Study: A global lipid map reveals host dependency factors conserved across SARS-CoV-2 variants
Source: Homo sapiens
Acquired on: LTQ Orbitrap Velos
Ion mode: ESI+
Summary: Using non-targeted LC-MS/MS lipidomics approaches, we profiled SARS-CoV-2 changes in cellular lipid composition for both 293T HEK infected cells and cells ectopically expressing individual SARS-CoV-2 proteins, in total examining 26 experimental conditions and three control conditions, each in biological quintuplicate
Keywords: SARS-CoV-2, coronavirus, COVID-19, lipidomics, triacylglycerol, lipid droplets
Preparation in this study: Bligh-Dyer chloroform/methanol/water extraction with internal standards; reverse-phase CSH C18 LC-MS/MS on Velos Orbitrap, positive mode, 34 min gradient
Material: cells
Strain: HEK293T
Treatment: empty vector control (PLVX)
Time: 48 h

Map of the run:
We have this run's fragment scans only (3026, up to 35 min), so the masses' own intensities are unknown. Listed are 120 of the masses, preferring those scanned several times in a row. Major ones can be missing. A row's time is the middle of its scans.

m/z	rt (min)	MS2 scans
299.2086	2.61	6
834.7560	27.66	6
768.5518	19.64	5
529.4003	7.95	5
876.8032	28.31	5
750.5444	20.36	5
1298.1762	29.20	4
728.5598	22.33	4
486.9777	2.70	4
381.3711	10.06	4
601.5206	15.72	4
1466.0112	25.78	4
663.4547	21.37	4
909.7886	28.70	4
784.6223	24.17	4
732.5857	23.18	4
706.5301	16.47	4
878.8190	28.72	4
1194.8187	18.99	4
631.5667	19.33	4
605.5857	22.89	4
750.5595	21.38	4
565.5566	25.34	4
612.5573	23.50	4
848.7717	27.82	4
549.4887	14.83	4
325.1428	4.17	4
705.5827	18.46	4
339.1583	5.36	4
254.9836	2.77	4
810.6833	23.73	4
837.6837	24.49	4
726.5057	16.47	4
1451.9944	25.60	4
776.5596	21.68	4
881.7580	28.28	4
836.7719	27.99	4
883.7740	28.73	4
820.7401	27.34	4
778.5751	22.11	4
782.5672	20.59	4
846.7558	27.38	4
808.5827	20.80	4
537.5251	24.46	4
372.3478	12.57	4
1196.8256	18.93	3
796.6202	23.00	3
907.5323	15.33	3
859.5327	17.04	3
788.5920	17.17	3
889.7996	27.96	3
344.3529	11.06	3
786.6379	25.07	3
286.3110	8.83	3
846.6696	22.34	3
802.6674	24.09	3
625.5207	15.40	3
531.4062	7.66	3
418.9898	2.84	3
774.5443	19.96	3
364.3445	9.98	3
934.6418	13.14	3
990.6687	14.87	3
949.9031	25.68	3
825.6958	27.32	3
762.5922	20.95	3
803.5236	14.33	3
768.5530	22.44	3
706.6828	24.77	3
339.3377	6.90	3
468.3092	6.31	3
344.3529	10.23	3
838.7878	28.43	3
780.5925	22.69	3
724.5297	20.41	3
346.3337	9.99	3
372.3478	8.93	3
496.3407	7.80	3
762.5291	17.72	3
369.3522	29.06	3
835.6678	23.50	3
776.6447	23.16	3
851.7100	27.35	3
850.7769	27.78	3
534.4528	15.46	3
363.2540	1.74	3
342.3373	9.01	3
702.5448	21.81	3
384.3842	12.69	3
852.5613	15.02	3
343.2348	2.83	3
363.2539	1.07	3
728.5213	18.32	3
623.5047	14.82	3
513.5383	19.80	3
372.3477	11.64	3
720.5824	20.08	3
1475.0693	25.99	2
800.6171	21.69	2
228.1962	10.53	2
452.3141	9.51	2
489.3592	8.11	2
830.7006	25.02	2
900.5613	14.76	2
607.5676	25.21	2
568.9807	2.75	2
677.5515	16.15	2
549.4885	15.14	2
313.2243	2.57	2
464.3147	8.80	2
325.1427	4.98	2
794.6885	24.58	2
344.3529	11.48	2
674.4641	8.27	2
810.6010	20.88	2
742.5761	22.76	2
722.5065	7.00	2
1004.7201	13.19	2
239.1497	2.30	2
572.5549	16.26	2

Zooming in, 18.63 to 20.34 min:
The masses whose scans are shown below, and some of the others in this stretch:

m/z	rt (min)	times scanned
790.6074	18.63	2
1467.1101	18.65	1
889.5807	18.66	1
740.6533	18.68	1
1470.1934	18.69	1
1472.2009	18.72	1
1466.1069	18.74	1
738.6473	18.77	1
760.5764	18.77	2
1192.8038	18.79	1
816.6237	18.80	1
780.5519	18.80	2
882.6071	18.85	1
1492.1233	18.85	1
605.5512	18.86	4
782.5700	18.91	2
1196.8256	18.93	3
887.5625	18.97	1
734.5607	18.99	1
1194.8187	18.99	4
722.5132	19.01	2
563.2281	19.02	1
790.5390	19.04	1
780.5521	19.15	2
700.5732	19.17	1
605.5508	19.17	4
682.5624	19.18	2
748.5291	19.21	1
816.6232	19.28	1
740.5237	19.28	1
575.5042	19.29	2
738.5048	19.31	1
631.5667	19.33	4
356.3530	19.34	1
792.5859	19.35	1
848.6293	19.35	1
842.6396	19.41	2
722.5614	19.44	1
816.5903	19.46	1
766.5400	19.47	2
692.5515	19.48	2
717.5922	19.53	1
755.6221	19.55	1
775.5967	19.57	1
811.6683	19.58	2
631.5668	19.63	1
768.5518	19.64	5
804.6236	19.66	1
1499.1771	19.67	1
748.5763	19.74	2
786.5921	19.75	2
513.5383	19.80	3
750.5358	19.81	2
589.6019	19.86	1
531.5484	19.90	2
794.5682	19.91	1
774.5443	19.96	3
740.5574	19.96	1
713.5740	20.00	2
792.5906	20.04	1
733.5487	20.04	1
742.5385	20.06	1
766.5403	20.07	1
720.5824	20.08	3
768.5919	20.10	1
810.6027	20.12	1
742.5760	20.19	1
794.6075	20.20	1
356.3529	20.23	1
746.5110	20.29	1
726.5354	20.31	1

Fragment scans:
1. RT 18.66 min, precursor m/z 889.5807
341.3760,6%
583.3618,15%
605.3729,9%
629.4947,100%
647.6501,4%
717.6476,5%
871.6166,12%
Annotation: Tentative composition C47H86O13P+. This scan alone may not settle the call.

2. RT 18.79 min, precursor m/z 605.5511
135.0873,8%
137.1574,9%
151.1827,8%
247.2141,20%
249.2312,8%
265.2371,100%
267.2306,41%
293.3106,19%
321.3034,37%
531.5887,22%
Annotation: The ion is C39H73O4+. This scan alone may not settle the call. Some main peaks are unassigned, so the spectrum may be mixed.

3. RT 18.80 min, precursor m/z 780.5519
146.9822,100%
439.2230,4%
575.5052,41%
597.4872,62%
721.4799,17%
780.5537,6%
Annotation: Likely formula C42H80NO8P ([M+Na]+, ion C42H80NNaO8P+).
Peaks: m/z 780.5537 C42H80NNaO8P+ precursor | m/z 721.4799 C39H71NaO8P+ (loss of C3H9N) | m/z 575.5052 C37H67O4+ | m/z 439.2230 C21H37NaO6P+ | m/z 146.9822 C2H5NaO4P+

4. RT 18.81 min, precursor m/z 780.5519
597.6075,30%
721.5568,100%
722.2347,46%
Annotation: The ion is C42H80NNaO8P+. This scan alone may not settle the call.

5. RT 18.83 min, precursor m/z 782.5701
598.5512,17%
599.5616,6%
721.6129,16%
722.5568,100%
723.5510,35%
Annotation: Tentative composition C44H81NO8P+.

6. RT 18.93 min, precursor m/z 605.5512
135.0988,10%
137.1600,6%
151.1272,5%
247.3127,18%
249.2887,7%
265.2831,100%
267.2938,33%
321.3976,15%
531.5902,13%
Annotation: The ion is C39H73O4+. This scan alone may not settle the call. Some main peaks are unassigned, so the spectrum may be mixed.

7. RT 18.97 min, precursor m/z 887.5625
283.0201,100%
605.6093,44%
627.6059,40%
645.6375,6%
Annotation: A weak lead: PI 36:1, C45H85O13P, [M+Na]+.
Peaks: m/z 627.6059 C41H80NaO2+ | m/z 283.0201 C6H13NaO9P+

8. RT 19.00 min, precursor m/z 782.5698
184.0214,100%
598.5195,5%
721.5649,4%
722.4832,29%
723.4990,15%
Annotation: Tentative composition C44H81NO8P+. This scan alone may not settle the call.

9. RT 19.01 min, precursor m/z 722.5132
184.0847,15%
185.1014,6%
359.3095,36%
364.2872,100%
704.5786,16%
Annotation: Tentative composition C41H73NO7P+. This scan alone may not settle the call.

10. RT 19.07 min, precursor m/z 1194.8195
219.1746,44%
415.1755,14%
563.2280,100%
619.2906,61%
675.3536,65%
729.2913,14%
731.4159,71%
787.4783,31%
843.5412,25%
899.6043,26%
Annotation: Tentative composition C73H112NO12+.
Peaks: m/z 899.6043 C56H83O9+ | m/z 843.5412 C52H75O9+ | m/z 787.4783 C48H67O9+ | m/z 731.4159 C44H59O9+ | m/z 729.2913 C41H45O12+ | m/z 675.3536 C40H51O9+ | m/z 415.1755 C23H27O7+ | m/z 219.1746 C15H23O+

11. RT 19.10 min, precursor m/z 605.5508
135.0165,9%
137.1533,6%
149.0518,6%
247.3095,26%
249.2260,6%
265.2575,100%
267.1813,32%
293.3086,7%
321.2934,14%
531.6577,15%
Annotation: The ion is C39H73O4+. This scan alone may not settle the call. Some main peaks are unassigned, so the spectrum may be mixed.

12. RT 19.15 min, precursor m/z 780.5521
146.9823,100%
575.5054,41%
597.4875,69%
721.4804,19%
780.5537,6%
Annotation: Likely formula C42H80NO8P ([M+Na]+, ion C42H80NNaO8P+).
Peaks: m/z 780.5537 C42H80NNaO8P+ precursor | m/z 721.4804 C39H71NaO8P+ (loss of C3H9N) | m/z 575.5054 C37H67O4+ | m/z 146.9823 C2H5NaO4P+

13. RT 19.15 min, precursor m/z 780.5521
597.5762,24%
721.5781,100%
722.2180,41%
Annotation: Tentative composition C42H80NNaO8P+. This scan alone may not settle the call.

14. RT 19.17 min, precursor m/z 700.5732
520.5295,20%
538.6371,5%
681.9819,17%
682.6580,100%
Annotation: Tentative composition C40H78NO8+. This scan alone may not settle the call. Some main peaks are unassigned, so the spectrum may be mixed.

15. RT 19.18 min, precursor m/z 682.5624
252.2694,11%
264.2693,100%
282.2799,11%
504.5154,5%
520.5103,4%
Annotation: Likely the lipid HexCer 34:1;O2 (C40H77NO8, [M+H-H2O]+).
Peaks: m/z 520.5103 C34H66NO2+ (loss of C6H10O5) | m/z 504.5154 C34H66NO+ (loss of C6H10O6) | m/z 282.2799 C18H36NO+ | m/z 264.2693 C18H34N+ | m/z 252.2694 C17H34N+

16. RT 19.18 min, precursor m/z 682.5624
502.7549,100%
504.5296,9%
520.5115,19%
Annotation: Likely inorganic or metal-containing ion. This scan alone may not settle the call.

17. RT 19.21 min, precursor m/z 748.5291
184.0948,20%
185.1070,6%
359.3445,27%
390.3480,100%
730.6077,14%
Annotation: Tentative composition C43H75NO7P+. This scan alone may not settle the call.

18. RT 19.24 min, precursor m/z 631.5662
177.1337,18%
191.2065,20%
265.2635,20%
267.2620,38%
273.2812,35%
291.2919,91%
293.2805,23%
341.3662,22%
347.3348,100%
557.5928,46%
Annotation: Tentative composition C41H75O4+. This scan alone may not settle the call. Some main peaks are unassigned, so the spectrum may be mixed.

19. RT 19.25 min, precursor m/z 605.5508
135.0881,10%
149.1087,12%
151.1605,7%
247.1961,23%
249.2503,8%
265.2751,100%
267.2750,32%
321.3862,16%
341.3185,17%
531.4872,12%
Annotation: Tentative composition C39H73O4+. This scan alone may not settle the call. Some main peaks are unassigned, so the spectrum may be mixed.

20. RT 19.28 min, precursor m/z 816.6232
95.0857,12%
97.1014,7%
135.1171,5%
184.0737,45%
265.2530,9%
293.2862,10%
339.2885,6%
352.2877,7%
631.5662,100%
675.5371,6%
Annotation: Small ions: 135.1171 C10H15+, 97.1014 C7H13+, 95.0857 C7H11+.

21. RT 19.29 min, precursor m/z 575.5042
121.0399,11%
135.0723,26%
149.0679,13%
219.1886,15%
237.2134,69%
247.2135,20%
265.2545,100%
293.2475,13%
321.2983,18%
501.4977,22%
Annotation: Tentative composition C37H67O4+. Some main peaks are unassigned, so the spectrum may be mixed.

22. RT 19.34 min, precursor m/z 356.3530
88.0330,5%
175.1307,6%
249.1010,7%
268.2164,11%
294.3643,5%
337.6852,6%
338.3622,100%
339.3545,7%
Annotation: Tentative composition C22H46NO2+. Some main peaks are unassigned, so the spectrum may be mixed.

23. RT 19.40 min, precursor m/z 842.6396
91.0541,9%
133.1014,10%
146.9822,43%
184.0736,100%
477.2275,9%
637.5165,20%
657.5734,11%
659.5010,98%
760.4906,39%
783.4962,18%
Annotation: Small ions: 133.1014 C10H13+, 91.0541 C7H7+.

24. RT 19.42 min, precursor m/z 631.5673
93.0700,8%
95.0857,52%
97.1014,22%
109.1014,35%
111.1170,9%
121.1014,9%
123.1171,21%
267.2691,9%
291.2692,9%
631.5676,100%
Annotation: Likely formula C41H76O5 ([M+H-H2O]+, ion C41H75O4+). Class: Glycerolipids.
Peaks: m/z 631.5676 C41H75O4+ precursor | m/z 291.2692 C20H35O+ | m/z 267.2691 C18H35O+ | m/z 123.1171 C9H15+ | m/z 121.1014 C9H13+ | m/z 111.1170 C8H15+ | m/z 109.1014 C8H13+ | m/z 97.1014 C7H13+ | m/z 95.0857 C7H11+ | m/z 93.0700 C7H9+

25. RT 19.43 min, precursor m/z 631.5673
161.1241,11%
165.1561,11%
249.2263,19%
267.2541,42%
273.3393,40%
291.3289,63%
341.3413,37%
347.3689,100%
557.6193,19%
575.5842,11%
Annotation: Tentative composition C41H75O4+. Some main peaks are unassigned, so the spectrum may be mixed.

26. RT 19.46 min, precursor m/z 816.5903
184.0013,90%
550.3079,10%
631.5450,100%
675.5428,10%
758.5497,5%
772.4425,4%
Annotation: Tentative composition C48H83NO7P+. This scan alone may not settle the call.
Peaks: m/z 758.5497 C45H77NO6P+ (loss of C3H6O) | m/z 550.3079 C30H47O7P+• | m/z 184.0013 C3H7NO6P+

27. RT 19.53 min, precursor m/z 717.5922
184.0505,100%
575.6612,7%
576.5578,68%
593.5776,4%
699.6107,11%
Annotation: Likely the lipid SM 35:1;O2 (C40H81N2O6P, [M+H]+). This scan alone may not settle the call.

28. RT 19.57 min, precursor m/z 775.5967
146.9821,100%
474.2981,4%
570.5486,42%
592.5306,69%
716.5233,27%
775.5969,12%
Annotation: The ion is C42H84N2O8P+. This scan alone may not settle the call.
Peaks: m/z 775.5969 C42H84N2O8P+ precursor | m/z 716.5233 C39H75NO8P+ (loss of C3H9N) | m/z 592.5306 C37H70NO4+ (loss of C5H14NO4P) | m/z 570.5486 C35H72NO4+ | m/z 474.2981 C24H45NO6P+

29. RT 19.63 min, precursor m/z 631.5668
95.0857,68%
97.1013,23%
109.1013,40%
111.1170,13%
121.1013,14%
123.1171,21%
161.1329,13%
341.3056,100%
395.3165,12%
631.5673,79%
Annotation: Likely formula C41H76O5 ([M+H-H2O]+, ion C41H75O4+).
Peaks: m/z 631.5673 C41H75O4+ precursor | m/z 395.3165 C24H43O4+ | m/z 341.3056 C21H41O3+ | m/z 161.1329 C12H17+ | m/z 123.1171 C9H15+ | m/z 121.1013 C9H13+ | m/z 111.1170 C8H15+ | m/z 109.1013 C8H13+ | m/z 97.1013 C7H13+ | m/z 95.0857 C7H11+

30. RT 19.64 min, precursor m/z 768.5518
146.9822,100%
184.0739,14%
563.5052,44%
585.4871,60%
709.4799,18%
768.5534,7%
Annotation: Likely formula C41H80NO8P ([M+Na]+, ion C41H80NNaO8P+).
Peaks: m/z 768.5534 C41H80NNaO8P+ precursor | m/z 709.4799 C38H71NaO8P+ (loss of C3H9N) | m/z 585.4871 C36H66NaO4+ (loss of C5H14NO4P) | m/z 563.5052 C36H67O4+ | m/z 146.9822 C2H5NaO4P+

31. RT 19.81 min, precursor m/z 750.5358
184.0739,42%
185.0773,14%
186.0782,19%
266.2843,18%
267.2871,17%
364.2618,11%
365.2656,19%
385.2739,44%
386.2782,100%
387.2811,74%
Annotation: Unknown.

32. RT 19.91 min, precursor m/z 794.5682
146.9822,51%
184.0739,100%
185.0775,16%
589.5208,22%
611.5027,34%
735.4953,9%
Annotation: Tentative composition C43H82NNaO8P+.
Peaks: m/z 735.4953 C40H73NaO8P+ (loss of C3H9N) | m/z 589.5208 C38H69O4+ | m/z 146.9822 C2H5NaO4P+

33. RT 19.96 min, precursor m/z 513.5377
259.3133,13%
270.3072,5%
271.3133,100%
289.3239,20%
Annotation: Likely inorganic or metal-containing ion. This scan alone may not settle the call.

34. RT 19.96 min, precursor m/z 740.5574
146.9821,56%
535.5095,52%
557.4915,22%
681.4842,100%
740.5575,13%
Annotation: A weak lead: PC O-32:1, C40H80NO7P, [M+Na]+.
Peaks: m/z 740.5575 C40H80NNaO7P+ precursor | m/z 681.4842 C37H71NaO7P+ (loss of C3H9N) | m/z 557.4915 C35H66NaO3+ (loss of C5H14NO4P) | m/z 535.5095 C35H67O3+ | m/z 146.9821 C2H5NaO4P+

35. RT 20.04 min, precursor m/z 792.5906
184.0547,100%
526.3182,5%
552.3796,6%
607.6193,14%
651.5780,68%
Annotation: Tentative composition C46H83NO7P+. Some main peaks are unassigned, so the spectrum may be mixed.

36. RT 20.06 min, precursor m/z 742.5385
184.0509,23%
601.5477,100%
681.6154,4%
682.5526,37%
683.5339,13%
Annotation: Tentative composition C41H77NO8P+. This scan alone may not settle the call.

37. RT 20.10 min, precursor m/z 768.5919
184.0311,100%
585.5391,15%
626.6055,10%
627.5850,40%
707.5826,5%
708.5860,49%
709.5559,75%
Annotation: A weak lead: PC 36:2, C44H84NO8P, [M+H-H2O]+. This scan alone may not settle the call.
Peaks: m/z 709.5559 C42H78O6P+ (loss of C2H5NO) | m/z 627.5850 C39H80O3P+ (loss of C5H3NO4)

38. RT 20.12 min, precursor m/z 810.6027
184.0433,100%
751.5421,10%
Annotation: Tentative composition C46H85NO8P+. This scan alone may not settle the call.

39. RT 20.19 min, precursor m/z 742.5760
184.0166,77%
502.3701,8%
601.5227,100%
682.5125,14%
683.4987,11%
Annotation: Tentative composition C42H81NO7P+. This scan alone may not settle the call.

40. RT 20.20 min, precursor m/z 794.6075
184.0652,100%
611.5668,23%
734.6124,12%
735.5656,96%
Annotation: A weak lead: PC 38:3, C46H86NO8P, [M+H-H2O]+.
Peaks: m/z 611.5668 C41H73NO2+•

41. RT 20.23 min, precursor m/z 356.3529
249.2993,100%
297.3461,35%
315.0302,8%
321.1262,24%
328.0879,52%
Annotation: Tentative composition C22H46NO2+. Some main peaks are unassigned, so the spectrum may be mixed.

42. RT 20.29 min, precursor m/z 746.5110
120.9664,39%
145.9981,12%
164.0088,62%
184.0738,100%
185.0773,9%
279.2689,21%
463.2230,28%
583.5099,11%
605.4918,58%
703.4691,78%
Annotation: Tentative composition C41H74NNaO7P+. Class: Glycerophospholipids. This scan alone may not settle the call.
Peaks: m/z 703.4691 C39H69NaO7P+ (loss of C2H5N) | m/z 605.4918 C39H66NaO3+ (loss of C2H8NO4P) | m/z 583.5099 C39H67O3+ (loss of C2H7NNaO4P) | m/z 463.2230 C23H37NaO6P+ | m/z 279.2689 C19H35O+ | m/z 164.0088 C2H8NNaO4P+ | m/z 145.9981 C2H6NNaO3P+

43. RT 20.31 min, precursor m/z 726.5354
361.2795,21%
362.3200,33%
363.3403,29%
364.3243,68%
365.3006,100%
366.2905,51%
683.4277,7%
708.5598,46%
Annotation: Tentative composition C41H75NO7P+. What was isolated is the M+2 isotope of that ion.

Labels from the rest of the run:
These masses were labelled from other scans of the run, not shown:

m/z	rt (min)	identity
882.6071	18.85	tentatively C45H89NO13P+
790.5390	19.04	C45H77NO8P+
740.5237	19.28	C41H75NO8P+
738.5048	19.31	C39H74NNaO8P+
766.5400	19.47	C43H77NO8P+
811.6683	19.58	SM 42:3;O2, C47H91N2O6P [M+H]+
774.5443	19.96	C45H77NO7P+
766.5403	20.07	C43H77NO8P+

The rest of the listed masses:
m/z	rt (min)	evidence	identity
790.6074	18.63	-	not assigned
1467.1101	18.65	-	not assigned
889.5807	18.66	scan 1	tentatively C47H86O13P+
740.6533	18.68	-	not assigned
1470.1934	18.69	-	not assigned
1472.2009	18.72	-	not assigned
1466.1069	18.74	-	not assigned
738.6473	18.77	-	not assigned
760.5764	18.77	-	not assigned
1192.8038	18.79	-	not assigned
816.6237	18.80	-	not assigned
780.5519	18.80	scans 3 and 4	probably C42H80NO8P [M+Na]+
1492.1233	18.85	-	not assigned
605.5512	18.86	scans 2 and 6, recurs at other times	probably C39H73O4+ (the spectrum may be mixed) (perhaps background, or a peak's tail)
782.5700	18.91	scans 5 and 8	tentatively C44H81NO8P+
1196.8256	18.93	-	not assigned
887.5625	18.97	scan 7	tentatively PI 36:1, C45H85O13P [M+Na]+
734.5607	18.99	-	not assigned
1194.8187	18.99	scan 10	tentatively C73H112NO12+
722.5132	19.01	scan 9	tentatively C41H73NO7P+
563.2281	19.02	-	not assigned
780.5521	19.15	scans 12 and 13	probably C42H80NO8P [M+Na]+
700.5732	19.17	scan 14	tentatively C40H78NO8+ (the spectrum may be mixed)
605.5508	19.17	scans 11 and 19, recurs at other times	probably C39H73O4+ (the spectrum may be mixed) (perhaps background, or a peak's tail)
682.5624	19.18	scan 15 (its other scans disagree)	likely HexCer 34:1;O2, C40H77NO8 [M+H-H2O]+
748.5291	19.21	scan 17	tentatively C43H75NO7P+
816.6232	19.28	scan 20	not assigned
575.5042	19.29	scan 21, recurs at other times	tentatively C37H67O4+ (the spectrum may be mixed) (perhaps background, or a peak's tail)
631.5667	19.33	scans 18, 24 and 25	probably C41H76O5 [M+H-H2O]+
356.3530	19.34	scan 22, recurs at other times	tentatively C22H46NO2+ (the spectrum may be mixed) (perhaps background, or a peak's tail)
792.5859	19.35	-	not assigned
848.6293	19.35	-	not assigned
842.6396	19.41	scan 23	not assigned
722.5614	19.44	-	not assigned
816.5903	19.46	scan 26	tentatively C48H83NO7P+
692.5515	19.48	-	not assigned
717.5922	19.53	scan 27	likely SM 35:1;O2, C40H81N2O6P [M+H]+
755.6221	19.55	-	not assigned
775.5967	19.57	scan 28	probably C42H84N2O8P+
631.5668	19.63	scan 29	probably C41H76O5 [M+H-H2O]+
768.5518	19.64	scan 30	probably C41H80NO8P [M+Na]+
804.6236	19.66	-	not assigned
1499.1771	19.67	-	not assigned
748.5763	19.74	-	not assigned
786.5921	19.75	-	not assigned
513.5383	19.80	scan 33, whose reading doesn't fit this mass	not assigned
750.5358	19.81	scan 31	not assigned
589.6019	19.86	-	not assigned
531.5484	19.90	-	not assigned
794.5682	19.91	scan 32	tentatively C43H82NNaO8P+
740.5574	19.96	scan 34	tentatively PC O-32:1, C40H80NO7P [M+Na]+
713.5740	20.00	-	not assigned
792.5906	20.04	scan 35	tentatively C46H83NO7P+ (the spectrum may be mixed)
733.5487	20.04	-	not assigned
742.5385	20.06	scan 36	tentatively C41H77NO8P+
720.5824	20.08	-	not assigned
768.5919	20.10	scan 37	tentatively PC 36:2, C44H84NO8P [M+H-H2O]+
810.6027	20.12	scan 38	tentatively C46H85NO8P+
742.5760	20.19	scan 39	tentatively C42H81NO7P+
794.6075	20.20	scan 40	tentatively PC 38:3, C46H86NO8P [M+H-H2O]+
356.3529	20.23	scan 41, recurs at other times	tentatively C22H46NO2+ (the spectrum may be mixed) (perhaps background, or a peak's tail)
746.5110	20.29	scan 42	tentatively C41H74NNaO7P+
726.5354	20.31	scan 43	perhaps an isotope peak of C41H75NO7P+